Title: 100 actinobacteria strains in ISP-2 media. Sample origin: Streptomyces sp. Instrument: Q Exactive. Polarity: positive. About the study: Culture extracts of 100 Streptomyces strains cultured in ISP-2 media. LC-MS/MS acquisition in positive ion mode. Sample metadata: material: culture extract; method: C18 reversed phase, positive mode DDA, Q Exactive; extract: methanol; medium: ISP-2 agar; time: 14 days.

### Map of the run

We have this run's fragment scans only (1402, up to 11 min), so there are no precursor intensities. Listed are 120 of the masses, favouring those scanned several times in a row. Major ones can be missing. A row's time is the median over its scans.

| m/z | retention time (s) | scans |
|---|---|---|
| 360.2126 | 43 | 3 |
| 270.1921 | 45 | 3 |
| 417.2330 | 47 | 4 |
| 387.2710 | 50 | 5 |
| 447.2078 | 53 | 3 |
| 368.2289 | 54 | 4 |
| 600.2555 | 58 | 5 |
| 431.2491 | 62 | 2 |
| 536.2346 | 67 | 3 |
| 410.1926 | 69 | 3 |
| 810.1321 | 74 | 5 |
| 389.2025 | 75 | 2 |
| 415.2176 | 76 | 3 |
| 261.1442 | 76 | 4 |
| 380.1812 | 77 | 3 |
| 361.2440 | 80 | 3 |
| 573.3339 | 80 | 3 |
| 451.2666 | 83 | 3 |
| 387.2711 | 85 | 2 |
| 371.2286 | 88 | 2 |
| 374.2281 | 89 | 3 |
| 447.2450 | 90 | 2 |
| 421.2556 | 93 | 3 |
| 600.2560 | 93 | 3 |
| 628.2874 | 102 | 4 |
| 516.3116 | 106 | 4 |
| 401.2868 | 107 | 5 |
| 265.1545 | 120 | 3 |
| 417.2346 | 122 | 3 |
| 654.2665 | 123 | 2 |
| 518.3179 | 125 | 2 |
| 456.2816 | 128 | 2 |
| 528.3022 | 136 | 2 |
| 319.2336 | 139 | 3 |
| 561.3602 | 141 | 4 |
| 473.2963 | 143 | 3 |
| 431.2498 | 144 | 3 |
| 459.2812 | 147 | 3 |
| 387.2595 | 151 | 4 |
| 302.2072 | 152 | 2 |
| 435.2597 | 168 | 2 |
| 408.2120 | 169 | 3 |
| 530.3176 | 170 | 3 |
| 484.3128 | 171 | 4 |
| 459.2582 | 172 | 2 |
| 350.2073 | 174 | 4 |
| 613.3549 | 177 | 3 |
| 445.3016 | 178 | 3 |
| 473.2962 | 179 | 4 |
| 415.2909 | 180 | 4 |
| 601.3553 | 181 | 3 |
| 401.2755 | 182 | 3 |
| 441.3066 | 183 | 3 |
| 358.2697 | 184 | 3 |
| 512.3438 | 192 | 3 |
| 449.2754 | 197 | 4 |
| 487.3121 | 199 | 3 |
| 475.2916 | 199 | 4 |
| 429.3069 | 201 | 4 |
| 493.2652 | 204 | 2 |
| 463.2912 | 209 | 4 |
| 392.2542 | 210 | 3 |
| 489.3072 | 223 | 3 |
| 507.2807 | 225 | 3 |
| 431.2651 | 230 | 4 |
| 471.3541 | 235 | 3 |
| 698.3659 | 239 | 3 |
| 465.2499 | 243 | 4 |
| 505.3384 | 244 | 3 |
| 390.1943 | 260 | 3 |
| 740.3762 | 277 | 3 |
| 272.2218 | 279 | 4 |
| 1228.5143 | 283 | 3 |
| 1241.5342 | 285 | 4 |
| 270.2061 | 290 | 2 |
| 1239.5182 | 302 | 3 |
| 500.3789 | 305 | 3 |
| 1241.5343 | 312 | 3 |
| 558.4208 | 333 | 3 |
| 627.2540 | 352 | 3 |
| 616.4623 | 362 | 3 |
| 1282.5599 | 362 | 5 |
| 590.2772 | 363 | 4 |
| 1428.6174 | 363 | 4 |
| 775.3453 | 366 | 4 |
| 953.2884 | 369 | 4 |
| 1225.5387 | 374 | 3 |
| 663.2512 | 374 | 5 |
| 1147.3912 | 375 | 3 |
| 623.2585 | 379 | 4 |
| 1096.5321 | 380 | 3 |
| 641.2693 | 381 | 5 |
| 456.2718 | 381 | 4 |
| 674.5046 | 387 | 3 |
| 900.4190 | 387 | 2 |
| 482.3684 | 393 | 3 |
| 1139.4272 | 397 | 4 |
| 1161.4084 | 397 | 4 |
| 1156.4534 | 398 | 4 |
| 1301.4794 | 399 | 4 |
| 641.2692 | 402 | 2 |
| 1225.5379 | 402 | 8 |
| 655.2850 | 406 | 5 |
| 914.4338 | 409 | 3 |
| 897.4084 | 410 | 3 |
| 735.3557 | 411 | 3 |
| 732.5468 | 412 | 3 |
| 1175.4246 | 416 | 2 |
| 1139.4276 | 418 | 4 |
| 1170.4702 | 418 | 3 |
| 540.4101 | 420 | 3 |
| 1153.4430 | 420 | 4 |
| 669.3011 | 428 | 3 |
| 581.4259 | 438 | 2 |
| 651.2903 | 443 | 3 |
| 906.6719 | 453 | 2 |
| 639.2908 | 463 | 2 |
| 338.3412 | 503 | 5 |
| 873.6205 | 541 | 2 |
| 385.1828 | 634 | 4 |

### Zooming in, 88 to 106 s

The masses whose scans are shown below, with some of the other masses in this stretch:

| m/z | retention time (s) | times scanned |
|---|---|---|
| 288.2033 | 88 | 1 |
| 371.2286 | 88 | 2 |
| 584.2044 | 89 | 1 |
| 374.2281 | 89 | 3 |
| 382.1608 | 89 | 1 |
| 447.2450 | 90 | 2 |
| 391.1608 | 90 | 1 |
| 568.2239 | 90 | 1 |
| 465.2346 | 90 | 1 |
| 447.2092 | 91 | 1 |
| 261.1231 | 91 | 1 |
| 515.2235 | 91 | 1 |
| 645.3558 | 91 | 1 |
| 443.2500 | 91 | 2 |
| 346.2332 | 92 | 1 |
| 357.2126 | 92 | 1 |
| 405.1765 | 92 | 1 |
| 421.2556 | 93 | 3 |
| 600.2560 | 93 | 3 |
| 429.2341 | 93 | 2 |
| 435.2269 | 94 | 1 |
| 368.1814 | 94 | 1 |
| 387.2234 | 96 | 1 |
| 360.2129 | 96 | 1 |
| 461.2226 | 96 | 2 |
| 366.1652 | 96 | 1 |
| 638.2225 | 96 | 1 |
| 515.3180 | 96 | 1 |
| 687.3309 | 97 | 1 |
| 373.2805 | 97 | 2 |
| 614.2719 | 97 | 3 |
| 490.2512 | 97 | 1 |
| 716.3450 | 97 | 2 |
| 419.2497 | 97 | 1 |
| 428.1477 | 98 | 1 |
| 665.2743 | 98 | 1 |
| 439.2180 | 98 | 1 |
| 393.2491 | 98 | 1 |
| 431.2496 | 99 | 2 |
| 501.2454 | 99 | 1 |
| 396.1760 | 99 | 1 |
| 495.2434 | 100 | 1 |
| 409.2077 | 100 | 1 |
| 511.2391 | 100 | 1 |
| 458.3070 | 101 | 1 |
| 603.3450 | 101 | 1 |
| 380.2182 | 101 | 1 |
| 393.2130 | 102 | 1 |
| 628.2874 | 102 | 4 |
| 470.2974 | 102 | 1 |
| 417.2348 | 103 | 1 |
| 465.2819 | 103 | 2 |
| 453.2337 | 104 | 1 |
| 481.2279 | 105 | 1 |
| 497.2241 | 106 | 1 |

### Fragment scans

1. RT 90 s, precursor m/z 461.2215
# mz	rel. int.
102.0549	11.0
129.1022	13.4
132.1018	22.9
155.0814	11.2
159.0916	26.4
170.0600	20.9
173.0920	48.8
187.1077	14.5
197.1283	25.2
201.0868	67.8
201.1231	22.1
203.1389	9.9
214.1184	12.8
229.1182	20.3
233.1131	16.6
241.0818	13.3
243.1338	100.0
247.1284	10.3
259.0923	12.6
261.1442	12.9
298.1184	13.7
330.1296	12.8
Small ions: 173.0920 C7H13N2O3+, 159.0916 C10H11N2+, 102.0549 C4H8NO2+. Possible markers: 159.0916 (tryptophan immonium).

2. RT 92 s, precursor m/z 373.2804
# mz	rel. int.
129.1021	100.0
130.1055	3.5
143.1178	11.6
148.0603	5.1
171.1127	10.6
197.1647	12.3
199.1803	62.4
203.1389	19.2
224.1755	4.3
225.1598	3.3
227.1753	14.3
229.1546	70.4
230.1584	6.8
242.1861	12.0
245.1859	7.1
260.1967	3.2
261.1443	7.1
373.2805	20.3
Assigned product ions: 229.1546 C11H21N2O3+, 129.1021 C6H13N2O+. [M+H]+ of C18H36N4O4; a weak lead is Leu-Lys-Leu, CC(C)CC(N)C(=O)NC(CCCCN)C(=O)NC(CC(C)C)C(=O)O or something close to it.

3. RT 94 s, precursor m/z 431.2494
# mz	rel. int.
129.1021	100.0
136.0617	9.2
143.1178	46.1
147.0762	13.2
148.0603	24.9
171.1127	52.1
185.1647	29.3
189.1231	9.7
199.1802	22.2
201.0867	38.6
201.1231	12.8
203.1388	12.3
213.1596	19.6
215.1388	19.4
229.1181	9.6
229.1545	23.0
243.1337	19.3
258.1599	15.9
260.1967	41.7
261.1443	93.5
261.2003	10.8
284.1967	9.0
Ion C19H35N4O7+, likely [M+H]+ of C19H34N4O7; structure open.

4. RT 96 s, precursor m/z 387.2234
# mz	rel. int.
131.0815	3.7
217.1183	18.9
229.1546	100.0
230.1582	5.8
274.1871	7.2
Ion C17H31N4O6+, likely [M+H]+ of C17H30N4O6; structure open.

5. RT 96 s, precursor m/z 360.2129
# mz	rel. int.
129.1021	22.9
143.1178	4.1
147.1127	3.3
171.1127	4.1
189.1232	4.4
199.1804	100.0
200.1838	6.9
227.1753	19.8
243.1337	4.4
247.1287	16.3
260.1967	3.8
Assigned ions: 199.1804 C11H23N2O+, 129.1021 C6H13N2O+. Ion C16H30N3O6+, likely [M+H]+ of C16H29N3O6; structure open.

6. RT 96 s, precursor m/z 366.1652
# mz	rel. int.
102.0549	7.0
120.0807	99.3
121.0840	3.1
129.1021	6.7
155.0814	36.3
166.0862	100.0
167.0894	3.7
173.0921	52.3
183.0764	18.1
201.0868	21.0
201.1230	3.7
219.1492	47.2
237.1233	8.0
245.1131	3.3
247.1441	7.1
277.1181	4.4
Fragment formulas: 166.0862 C9H12NO2+, 120.0807 C8H10N+. [M+H]+ of C17H23N3O6; a weak lead is Glu-Ala-Phe, CC(NC(=O)C(N)CCC(=O)O)C(=O)NC(Cc1ccccc1)C(=O)O or something close to it.
Possible structures for C17H23N3O6 [M+H]+ (probability):
- Glu-Ala-Phe, CC(NC(=O)C(N)CCC(=O)O)C(=O)NC(Cc1ccccc1)C(=O)O, p=0.42
- other, p=0.58

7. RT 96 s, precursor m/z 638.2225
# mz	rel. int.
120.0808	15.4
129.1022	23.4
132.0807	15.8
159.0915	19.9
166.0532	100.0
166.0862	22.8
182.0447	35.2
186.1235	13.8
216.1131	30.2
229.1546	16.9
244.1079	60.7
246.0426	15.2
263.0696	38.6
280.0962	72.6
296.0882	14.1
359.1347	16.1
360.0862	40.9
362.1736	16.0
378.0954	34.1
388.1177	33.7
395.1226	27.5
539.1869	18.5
Small ions: 159.0915 C10H11N2+, 132.0807 C9H10N+, 120.0808 C8H10N+. Possible markers: 159.0915 (tryptophan immonium), 120.0808 (phenylalanine immonium).

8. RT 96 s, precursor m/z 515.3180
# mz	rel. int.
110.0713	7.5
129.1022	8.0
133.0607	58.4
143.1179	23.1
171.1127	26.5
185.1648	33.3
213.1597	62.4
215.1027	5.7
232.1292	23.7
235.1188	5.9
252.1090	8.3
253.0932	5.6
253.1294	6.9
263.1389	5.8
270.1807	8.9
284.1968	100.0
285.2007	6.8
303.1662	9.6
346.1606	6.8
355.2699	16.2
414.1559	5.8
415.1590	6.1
Assigned ions: 284.1968 C14H26N3O3+, 213.1597 C11H21N2O2+, 185.1648 C10H21N2O+, 133.0607 C4H9N2O3+. Ion C23H43N6O7+, likely [M+H]+ of C23H42N6O7; structure open.

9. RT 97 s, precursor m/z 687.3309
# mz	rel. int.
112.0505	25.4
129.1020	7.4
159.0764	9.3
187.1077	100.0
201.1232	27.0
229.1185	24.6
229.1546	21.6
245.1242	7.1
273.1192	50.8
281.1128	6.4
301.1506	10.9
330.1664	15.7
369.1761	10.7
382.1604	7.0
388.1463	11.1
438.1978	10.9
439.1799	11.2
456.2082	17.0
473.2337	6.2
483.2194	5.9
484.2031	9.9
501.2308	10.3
Small ions: 159.0764 C6H11N2O3+, 112.0505 C4H6N3O+. Candidate ion formulas, none certain: C27H51N4O16+, score 0.09.

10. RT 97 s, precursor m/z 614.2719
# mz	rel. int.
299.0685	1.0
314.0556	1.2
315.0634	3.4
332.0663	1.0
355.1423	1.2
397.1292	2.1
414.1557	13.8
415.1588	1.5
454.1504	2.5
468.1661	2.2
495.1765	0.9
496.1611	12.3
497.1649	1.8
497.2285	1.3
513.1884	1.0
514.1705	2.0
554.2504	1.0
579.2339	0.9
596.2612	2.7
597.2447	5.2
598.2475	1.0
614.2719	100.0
Neutral losses: NH3 to 597.2447, H2O to 596.2612. Candidate ion formulas, none certain: C31H40N3O10+, score 0.26.

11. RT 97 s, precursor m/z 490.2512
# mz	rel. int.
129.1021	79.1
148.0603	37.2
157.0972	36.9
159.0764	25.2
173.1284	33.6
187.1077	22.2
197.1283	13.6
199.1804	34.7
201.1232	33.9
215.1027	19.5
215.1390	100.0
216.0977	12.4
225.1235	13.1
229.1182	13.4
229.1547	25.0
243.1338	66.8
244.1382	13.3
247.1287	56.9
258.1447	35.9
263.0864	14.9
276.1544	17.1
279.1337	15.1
Small ions: 159.0764 C6H11N2O3+. Candidate ion formulas, none certain: C20H36N5O9+, score 0.13.

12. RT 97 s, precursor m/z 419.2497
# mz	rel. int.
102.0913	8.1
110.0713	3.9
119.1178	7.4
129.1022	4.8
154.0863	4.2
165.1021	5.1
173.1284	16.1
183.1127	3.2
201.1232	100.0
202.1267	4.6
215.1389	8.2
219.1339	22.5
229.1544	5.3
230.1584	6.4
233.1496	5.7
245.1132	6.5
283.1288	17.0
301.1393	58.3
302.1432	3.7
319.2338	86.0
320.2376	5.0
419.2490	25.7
Peaks explained: 319.2338 C14H31N4O4+, 301.1393 C13H21N2O6+, 219.1339 C9H19N2O4+, 215.1389 C10H19N2O3+, 201.1232 C9H17N2O3+, 173.1284 C8H17N2O2+. Tentatively bisucaberin B, NCCCCCN(O)C(=O)CCC(=O)NCCCCCN(O)C(=O)CCC(=O)O (C18H34N4O7, [M+H]+). Class: Fatty Acyls.
Possible structures for C18H34N4O7 [M+H]+ (probability):
- bisucaberin B, NCCCCCN(O)C(=O)CCC(=O)NCCCCCN(O)C(=O)CCC(=O)O, p=0.58
- other, p=0.42

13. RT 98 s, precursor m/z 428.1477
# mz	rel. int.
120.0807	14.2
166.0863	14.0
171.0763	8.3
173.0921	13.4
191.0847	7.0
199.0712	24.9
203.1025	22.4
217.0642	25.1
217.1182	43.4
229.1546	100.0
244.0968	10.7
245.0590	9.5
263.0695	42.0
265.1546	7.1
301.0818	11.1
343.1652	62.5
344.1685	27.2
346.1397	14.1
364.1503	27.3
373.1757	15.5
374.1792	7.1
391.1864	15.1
Assigned product ions: 364.1503 C17H22N3O6+, 229.1546 C11H21N2O3+, 217.1182 C9H17N2O4+, 199.0712 C8H11N2O4+. Best ion formula, uncertain: C18H26N3O7S+.
Possible structures for C18H25N3O7S [M+H]+ (probability):
- CS(=O)CCC(N)C(=O)NC(CC(=O)O)C(=O)NC(Cc1ccccc1)C(=O)O (in silico), p=0.10
- other, p=0.90

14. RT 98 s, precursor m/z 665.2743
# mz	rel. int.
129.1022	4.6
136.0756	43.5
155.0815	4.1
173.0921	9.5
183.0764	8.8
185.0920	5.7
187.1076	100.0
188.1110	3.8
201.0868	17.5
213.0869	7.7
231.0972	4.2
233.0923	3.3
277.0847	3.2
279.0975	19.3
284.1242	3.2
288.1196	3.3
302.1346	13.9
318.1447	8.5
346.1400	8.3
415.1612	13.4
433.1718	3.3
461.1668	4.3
Small ions: 173.0921 C7H13N2O3+. Candidate ion formulas, none certain: C32H45N2O11S+, score 0.09.

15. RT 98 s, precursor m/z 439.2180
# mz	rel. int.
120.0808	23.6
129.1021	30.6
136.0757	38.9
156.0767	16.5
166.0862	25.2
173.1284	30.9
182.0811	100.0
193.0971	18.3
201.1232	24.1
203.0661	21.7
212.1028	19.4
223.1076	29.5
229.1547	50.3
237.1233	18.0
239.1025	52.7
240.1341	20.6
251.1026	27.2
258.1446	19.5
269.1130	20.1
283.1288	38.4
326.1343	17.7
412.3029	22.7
Fragment formulas: 239.1025 C11H15N2O4+, 229.1547 C11H21N2O3+, 182.0811 C9H12NO3+. Best ion formula, uncertain: C20H31N4O7+.

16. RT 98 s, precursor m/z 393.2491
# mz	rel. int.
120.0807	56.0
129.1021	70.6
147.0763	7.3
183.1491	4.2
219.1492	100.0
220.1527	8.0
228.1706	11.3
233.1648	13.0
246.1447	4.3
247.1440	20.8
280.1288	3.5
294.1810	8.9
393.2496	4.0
Fragments: 247.1440 C14H19N2O2+, 233.1648 C14H21N2O+, 228.1706 C11H22N3O2+, 219.1492 C13H19N2O+, 129.1021 C6H13N2O+, 120.0807 C8H10N+. [M+H]+ of C20H32N4O4; a weak lead is Lys-Val-Phe, CC(C)C(NC(=O)C(N)CCCCN)C(=O)NC(Cc1ccccc1)C(=O)O or something close to it. Class: Polypeptides.
Possible structures for C20H32N4O4 [M+H]+ (probability):
- Lys-Val-Phe, CC(C)C(NC(=O)C(N)CCCCN)C(=O)NC(Cc1ccccc1)C(=O)O, p=0.22
- other, p=0.78

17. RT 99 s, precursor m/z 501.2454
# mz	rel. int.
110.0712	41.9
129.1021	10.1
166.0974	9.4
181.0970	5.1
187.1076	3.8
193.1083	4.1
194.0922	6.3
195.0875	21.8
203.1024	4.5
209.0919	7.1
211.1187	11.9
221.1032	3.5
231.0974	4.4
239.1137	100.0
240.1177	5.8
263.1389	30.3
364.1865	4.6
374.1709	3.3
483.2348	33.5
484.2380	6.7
Ion C24H33N6O6+, likely [M+H]+ of C24H32N6O6; structure open.
Possible structures for C24H32N6O6 [M+H]+ (probability):
- CC(O)C(NC(=O)C(N)Cc1cnc[nH]1)C(=O)N1CCCC1C(=O)NC(Cc1ccccc1)C(=O)O (in silico), p=0.21
- other, p=0.79

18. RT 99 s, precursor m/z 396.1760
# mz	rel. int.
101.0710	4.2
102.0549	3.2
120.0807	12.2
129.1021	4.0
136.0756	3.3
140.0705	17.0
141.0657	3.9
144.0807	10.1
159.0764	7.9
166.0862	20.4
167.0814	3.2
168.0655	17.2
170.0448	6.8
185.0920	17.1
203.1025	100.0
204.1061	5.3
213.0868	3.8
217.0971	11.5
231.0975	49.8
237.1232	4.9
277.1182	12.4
Peaks explained: 231.0975 C9H15N2O5+, 203.1025 C8H15N2O4+. [M+H]+ of C18H25N3O7; a weak lead is Thr-Glu-Phe, CC(O)C(N)C(=O)NC(CCC(=O)O)C(=O)NC(Cc1ccccc1)C(=O)O or something close to it.

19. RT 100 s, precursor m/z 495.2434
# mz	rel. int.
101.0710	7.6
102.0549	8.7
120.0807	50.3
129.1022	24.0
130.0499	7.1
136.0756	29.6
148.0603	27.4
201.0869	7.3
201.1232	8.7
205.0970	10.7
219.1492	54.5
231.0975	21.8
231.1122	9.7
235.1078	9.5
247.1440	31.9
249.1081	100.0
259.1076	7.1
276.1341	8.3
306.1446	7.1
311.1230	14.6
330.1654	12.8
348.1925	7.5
Fragments: 249.1081 C9H17N2O6+, 219.1492 C13H19N2O+, 120.0807 C8H10N+. Best ion formula, uncertain: C23H35N4O8+.
Possible structures for C23H34N4O8 [M+H]+ (probability):
- CC(C)C(NC(=O)C(N)Cc1ccccc1)C(=O)NC(C(=O)NC(CCC(=O)O)C(=O)O)C(C)O (in silico), p=0.08
- CC(C)C(NC(=O)C(N)Cc1ccccc1)C(=O)NC(CCC(=O)O)C(=O)NC(C(=O)O)C(C)O (in silico), p=0.03
- other, p=0.89

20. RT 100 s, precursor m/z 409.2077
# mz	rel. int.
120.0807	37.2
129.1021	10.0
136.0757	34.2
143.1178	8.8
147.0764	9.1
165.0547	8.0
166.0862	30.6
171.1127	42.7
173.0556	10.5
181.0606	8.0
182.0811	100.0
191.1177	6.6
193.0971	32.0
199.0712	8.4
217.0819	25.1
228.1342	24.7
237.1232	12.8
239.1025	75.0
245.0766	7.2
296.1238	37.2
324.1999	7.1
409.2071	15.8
Assigned ions: 296.1238 C13H18N3O5+, 239.1025 C11H15N2O4+, 182.0811 C9H12NO3+, 171.1127 C8H15N2O2+, 136.0757 C8H10NO+, 120.0807 C8H10N+. Ion C19H29N4O6+, likely [M+H]+ of C19H28N4O6; structure open.
Possible structures for C19H28N4O6 [M+H]+ (probability):
- CC(C)CC(N)C(=O)NCC(=O)NCC(=O)NC(Cc1ccc(O)cc1)C(=O)O (in silico), p=0.11
- CCC(C)C(N)C(=O)NCC(=O)NCC(=O)NC(Cc1ccc(O)cc1)C(=O)O (in silico), p=0.09
- other, p=0.80

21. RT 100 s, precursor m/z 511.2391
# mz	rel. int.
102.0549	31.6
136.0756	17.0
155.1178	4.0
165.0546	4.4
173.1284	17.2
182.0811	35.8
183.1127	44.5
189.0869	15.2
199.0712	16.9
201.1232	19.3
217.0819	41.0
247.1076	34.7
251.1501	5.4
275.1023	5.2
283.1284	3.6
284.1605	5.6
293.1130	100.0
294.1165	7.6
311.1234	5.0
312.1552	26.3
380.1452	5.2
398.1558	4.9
Peaks explained: 293.1130 C14H17N2O5+, 247.1076 C13H15N2O3+, 217.0819 C8H13N2O5+, 183.1127 C9H15N2O2+, 182.0811 C9H12NO3+, 102.0549 C4H8NO2+. Ion C23H35N4O9+, likely [M+H]+ of C23H34N4O9; structure open. Class: Polypeptides.

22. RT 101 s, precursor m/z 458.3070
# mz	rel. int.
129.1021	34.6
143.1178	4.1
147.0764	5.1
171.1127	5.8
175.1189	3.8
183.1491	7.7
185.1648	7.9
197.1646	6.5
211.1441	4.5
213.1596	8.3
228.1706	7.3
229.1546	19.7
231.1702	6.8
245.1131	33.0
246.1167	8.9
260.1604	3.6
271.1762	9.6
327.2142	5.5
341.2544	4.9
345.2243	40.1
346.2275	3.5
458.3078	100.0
Small ions: 147.0764 C5H11N2O3+.

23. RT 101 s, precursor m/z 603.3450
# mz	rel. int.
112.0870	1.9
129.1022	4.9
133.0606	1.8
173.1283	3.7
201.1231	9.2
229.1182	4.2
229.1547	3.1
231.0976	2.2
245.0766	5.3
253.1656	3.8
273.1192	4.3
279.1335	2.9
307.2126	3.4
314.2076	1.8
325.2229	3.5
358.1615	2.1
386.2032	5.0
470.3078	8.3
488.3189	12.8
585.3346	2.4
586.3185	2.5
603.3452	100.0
Neutral losses: NH3 to 586.3185, H2O to 585.3346. Candidate ion formulas, none certain: C24H51N4O13+, score 0.09.

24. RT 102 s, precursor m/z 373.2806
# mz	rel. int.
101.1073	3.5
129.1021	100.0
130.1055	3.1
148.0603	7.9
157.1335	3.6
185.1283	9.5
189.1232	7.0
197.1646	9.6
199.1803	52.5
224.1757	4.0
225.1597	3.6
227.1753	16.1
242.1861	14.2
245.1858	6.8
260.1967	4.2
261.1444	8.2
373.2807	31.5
Assigned ions: 242.1861 C12H24N3O2+, 227.1753 C12H23N2O2+, 199.1803 C11H23N2O+, 129.1021 C6H13N2O+. [M+H]+ of C18H36N4O4; a weak lead is Leu-Lys-Leu, CC(C)CC(N)C(=O)NC(CCCCN)C(=O)NC(CC(C)C)C(=O)O or something close to it.

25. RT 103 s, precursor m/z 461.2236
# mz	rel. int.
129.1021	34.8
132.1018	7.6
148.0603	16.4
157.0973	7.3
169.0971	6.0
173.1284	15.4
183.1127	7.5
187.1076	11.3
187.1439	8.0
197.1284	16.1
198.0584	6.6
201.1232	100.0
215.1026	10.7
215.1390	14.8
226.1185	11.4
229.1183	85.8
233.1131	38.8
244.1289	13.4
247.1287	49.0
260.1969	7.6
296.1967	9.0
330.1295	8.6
Fragments: 247.1287 C10H19N2O5+, 233.1131 C9H17N2O5+, 229.1183 C10H17N2O4+, 201.1232 C9H17N2O3+. Ion C19H33N4O9+, likely [M+H]+ of C19H32N4O9; structure open.

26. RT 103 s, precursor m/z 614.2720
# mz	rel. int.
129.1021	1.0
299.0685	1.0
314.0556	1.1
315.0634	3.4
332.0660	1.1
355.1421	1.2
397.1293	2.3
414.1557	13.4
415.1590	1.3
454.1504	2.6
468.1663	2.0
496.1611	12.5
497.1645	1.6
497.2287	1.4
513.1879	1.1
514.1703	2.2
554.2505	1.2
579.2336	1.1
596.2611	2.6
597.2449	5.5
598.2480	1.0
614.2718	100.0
Neutral losses: NH3 to 597.2449, H2O to 596.2611. Candidate ion formulas, none certain: C31H40N3O10+, score 0.36.

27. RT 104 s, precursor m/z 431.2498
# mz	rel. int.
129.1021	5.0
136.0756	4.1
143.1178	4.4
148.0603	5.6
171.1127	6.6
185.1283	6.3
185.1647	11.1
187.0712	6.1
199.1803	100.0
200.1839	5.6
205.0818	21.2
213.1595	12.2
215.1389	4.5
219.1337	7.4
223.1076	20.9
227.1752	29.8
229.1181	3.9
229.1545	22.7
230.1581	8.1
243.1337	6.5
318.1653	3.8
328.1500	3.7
Assigned product ions: 229.1545 C11H21N2O3+, 227.1752 C12H23N2O2+, 199.1803 C11H23N2O+. Ion C19H35N4O7+, likely [M+H]+ of C19H34N4O7; structure open.

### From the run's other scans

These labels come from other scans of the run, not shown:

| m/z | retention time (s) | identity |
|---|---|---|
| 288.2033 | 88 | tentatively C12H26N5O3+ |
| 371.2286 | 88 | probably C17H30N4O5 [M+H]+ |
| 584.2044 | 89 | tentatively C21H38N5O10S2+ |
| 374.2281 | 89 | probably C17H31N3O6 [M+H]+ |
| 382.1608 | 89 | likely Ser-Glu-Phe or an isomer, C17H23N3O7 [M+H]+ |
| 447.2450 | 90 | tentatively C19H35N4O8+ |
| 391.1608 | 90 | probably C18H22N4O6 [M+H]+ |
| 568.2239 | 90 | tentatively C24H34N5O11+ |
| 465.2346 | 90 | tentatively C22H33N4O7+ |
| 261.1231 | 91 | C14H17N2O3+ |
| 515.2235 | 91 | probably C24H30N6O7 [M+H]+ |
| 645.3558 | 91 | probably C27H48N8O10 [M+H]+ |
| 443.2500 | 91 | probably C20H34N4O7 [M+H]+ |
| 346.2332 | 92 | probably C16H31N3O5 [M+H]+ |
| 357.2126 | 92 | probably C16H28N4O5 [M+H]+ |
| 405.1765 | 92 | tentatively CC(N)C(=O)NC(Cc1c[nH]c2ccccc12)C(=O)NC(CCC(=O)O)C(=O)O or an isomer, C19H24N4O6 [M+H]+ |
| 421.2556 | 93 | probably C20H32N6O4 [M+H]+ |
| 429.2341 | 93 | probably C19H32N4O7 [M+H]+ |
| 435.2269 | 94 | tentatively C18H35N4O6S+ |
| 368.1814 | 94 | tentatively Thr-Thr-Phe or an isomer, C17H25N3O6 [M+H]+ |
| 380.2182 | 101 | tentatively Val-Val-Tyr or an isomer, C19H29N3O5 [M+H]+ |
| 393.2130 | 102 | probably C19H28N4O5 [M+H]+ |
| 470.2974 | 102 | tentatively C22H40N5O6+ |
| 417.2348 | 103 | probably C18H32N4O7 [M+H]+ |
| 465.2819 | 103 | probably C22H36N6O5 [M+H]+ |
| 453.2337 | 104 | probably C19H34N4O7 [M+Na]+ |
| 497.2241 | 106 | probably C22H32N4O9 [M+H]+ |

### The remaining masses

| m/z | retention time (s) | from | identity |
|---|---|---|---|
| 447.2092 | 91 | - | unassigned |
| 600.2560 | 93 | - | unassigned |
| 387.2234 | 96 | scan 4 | probably C17H30N4O6 [M+H]+ |
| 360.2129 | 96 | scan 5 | probably C16H29N3O6 [M+H]+ |
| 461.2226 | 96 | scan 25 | probably C19H32N4O9 [M+H]+ |
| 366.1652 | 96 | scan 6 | tentatively Glu-Ala-Phe or an isomer, C17H23N3O6 [M+H]+ |
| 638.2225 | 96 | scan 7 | unassigned |
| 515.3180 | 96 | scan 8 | probably C23H42N6O7 [M+H]+ |
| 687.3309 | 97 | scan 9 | unassigned |
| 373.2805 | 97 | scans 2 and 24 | tentatively Leu-Lys-Leu or an isomer, C18H36N4O4 [M+H]+ |
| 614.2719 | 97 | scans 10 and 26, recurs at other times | unassigned (perhaps background, or a peak's tail) |
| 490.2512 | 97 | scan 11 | unassigned |
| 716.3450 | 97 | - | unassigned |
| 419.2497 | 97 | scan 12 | tentatively bisucaberin B, C18H34N4O7 [M+H]+ |
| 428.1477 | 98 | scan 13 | tentatively C18H26N3O7S+ |
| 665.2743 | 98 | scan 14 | unassigned |
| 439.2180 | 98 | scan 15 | tentatively C20H31N4O7+ |
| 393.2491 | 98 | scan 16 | tentatively Lys-Val-Phe or an isomer, C20H32N4O4 [M+H]+ |
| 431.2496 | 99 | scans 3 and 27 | probably C19H34N4O7 [M+H]+ |
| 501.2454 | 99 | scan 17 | probably C24H32N6O6 [M+H]+ |
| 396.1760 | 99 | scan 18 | tentatively Thr-Glu-Phe or an isomer, C18H25N3O7 [M+H]+ |
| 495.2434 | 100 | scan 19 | tentatively C23H35N4O8+ |
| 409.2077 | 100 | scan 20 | probably C19H28N4O6 [M+H]+ |
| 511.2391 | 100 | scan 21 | probably C23H34N4O9 [M+H]+ |
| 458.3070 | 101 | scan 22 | unassigned |
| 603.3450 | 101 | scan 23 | unassigned |
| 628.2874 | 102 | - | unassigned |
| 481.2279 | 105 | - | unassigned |